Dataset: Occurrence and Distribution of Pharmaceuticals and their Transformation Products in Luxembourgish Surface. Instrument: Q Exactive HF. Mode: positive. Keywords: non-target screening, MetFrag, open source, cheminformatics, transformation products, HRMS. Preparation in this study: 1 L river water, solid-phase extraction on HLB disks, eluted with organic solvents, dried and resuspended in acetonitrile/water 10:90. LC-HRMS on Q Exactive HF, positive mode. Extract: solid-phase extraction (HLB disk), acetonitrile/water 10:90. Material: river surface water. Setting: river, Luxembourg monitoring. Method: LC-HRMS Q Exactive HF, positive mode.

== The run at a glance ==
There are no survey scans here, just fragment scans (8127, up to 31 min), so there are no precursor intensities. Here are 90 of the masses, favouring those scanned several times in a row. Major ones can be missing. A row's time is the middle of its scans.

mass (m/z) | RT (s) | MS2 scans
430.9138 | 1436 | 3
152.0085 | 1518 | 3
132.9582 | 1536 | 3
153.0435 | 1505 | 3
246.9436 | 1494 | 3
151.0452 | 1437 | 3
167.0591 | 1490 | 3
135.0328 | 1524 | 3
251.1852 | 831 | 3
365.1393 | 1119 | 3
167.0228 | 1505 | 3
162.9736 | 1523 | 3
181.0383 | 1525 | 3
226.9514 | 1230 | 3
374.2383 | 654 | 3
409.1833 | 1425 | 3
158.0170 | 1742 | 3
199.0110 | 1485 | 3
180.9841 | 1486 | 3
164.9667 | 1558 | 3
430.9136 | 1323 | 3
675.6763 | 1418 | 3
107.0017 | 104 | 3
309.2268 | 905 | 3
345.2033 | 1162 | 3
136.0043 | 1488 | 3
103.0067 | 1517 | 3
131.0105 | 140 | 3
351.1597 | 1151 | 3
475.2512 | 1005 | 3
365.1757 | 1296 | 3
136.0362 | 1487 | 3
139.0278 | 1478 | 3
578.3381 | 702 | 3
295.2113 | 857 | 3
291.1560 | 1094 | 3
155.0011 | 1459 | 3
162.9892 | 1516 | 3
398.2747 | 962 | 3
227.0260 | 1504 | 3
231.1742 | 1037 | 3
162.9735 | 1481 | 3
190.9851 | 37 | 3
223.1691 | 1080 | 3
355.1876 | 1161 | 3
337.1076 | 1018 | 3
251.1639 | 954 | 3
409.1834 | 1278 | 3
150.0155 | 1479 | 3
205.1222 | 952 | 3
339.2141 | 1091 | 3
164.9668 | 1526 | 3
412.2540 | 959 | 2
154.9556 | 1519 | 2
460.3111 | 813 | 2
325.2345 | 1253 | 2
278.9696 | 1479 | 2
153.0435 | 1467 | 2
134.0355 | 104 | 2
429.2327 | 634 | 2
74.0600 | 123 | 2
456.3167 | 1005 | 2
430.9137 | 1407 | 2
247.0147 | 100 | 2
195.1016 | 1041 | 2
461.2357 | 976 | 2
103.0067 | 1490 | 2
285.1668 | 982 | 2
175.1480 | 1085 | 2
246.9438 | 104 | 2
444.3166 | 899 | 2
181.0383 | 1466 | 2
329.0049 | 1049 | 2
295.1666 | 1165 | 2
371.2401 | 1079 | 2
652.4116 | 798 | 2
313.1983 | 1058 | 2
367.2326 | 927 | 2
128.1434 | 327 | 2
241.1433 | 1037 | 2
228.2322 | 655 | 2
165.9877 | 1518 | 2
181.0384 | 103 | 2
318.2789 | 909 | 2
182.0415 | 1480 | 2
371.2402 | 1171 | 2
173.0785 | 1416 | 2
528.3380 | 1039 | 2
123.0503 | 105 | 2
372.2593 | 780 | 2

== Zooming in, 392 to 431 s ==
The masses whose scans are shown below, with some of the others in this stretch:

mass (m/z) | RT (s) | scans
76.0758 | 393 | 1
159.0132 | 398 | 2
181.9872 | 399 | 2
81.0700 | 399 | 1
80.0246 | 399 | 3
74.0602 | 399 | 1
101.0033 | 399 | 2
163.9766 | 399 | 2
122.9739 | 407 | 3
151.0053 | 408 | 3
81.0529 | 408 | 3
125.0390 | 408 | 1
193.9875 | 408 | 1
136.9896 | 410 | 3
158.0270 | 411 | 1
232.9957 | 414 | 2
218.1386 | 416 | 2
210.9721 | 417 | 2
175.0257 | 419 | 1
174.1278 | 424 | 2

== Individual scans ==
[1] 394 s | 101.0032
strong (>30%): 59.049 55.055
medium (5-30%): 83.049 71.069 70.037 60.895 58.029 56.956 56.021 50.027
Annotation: Ion formula C2H6NaOS+; adduct and structure open. Another ion of the same compound would help confirm this.

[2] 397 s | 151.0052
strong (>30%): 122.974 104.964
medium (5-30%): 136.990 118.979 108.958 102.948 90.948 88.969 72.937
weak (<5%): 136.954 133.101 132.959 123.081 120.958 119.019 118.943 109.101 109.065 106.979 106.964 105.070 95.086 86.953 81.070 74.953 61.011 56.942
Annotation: Likely inorganic or metal-containing ion.

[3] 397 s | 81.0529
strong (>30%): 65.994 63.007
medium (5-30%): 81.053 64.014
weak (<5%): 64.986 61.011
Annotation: Best ion formula, uncertain: C5H6N+. What was isolated is the M+1 isotope of that ion.

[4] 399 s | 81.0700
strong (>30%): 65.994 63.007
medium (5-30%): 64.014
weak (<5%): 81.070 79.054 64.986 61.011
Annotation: Ion formula C6H9+; adduct and structure open. A better scan would help confirm this.

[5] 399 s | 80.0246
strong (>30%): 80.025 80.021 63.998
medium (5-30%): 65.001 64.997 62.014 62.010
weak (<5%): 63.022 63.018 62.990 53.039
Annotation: Ion formula C2H7OS+; adduct and structure open. What was isolated is the M+1 isotope of that ion.

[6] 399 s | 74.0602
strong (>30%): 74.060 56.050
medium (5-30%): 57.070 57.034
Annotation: Likely formula C3H7NO ([M+H]+, ion C3H8NO+). A better scan would help confirm this.
Chance of each structure for C3H7NO [M+H]+:
Aminoacetone, CC(=O)CN: 0.46
something else: 0.54
Annotated peaks:
56.050 = C3H6N+ (H2O lost)
57.034 = C3H5O+ (NH3 lost)
74.060 = C3H8NO+ (precursor)

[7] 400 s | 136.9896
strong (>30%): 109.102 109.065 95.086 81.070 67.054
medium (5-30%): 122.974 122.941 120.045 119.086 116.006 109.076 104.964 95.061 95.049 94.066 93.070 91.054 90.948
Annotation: Reads as iron adduct ion (FeC2H9O3+). A better scan would help confirm this.

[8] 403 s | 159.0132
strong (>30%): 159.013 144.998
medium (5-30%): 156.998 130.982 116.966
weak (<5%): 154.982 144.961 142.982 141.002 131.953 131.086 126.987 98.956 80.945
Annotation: Likely inorganic or metal-containing ion. A better scan would help confirm this.

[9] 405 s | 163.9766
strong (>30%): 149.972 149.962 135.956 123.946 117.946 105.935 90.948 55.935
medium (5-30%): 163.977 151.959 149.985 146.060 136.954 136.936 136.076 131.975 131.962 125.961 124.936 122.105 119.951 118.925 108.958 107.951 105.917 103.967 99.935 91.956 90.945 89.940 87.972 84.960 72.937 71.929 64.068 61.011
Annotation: Likely inorganic or metal-containing ion.

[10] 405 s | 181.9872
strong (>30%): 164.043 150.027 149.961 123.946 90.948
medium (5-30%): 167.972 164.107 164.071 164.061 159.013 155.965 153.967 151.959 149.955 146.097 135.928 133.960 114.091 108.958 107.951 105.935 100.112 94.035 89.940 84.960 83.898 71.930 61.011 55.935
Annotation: Likely inorganic or metal-containing ion.

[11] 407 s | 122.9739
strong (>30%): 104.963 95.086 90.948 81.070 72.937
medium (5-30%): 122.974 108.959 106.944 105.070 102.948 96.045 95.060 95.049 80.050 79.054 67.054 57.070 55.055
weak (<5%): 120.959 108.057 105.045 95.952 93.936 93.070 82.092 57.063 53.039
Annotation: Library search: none. Formula: undetermined. Precursor loses H2O to 104.963, CH4O to 90.948.

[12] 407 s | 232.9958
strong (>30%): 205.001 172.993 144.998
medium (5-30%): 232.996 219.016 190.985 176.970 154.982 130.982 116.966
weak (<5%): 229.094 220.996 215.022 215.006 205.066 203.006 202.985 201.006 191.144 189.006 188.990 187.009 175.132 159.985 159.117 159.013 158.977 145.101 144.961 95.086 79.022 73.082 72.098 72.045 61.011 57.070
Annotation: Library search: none. Formula: undetermined. Precursor loses CO to 205.001, C2H2O to 190.985.

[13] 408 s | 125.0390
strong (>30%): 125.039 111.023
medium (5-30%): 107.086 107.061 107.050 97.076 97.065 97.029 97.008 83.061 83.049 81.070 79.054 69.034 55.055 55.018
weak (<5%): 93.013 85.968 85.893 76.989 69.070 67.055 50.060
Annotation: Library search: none. Formula: undetermined. Precursor loses C2H4 to 97.008.

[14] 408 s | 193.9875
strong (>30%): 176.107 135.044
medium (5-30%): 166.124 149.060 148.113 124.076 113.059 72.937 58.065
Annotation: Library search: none. Formula: undetermined.

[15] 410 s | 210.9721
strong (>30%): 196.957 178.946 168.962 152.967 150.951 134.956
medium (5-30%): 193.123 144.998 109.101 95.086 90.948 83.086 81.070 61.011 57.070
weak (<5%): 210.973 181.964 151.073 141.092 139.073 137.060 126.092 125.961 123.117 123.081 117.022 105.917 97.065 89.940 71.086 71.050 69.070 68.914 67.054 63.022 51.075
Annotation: Likely inorganic or metal-containing ion.

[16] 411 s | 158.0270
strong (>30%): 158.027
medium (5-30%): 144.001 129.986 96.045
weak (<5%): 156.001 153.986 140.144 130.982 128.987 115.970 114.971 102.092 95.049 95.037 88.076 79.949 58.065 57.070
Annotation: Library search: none. Formula: undetermined. Low-mass fragments fit 96.045 C5H6NO+.

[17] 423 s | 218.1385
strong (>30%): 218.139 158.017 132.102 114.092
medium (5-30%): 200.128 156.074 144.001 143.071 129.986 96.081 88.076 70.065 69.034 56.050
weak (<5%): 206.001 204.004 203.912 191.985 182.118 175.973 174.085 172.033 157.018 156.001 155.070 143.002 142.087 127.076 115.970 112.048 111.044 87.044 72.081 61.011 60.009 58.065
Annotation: Ion formula C10H20NO4+; adduct and structure open.
Annotated peaks:
56.050 = C3H6N+
69.034 = C4H5O+
70.065 = C4H8N+
72.081 = C4H10N+
88.076 = C4H10NO+
96.081 = C6H10N+
114.092 = C6H12NO+
132.102 = C6H14NO2+ (C4H6O2 lost)
143.071 = C7H11O3+ (C3H9NO lost)
155.070 = C8H11O3+
200.128 = C10H18NO3+ (H2O lost)
218.139 = C10H20NO4+ (precursor)

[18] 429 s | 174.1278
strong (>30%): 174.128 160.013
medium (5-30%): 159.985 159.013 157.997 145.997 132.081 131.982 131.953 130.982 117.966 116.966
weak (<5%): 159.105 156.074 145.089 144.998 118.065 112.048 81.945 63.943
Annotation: Best ion formula, uncertain: C12H16N+. The call may need more than this one scan. Some main peaks are unassigned, so the spectrum may be mixed.

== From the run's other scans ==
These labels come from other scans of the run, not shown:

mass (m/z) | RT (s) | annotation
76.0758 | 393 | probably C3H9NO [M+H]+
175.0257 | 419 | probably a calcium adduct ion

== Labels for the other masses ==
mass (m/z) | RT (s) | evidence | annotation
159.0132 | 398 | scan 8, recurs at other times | probably an inorganic or metal-containing ion (perhaps background, or a peak's tail)
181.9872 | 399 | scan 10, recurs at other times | probably an inorganic or metal-containing ion (perhaps background, or a peak's tail)
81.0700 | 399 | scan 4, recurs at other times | probably C6H9+ (perhaps background, or a peak's tail)
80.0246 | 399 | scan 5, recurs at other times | perhaps an isotope peak of C2H7OS+ (perhaps background, or a peak's tail)
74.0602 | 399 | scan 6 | probably C3H7NO [M+H]+
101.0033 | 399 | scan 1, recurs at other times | probably C2H6NaOS+ (perhaps background, or a peak's tail)
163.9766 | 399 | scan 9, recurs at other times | probably an inorganic or metal-containing ion (perhaps background, or a peak's tail)
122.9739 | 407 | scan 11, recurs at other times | unlabelled (perhaps background, or a peak's tail)
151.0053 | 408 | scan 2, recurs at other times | probably an inorganic or metal-containing ion (perhaps background, or a peak's tail)
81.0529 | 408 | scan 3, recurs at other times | perhaps an isotope peak of C5H6N+ (perhaps background, or a peak's tail)
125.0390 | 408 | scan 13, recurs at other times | unlabelled (perhaps background, or a peak's tail)
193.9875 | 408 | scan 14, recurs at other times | unlabelled (perhaps background, or a peak's tail)
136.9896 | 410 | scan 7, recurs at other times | probably an iron adduct ion (perhaps background, or a peak's tail)
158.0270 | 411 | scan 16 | unlabelled
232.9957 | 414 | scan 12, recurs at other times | unlabelled (perhaps background, or a peak's tail)
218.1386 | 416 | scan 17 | C10H20NO4+
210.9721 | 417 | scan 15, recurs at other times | probably an inorganic or metal-containing ion (perhaps background, or a peak's tail)
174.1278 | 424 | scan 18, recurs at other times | tentatively C12H16N+ (the spectrum may be mixed) (perhaps background, or a peak's tail)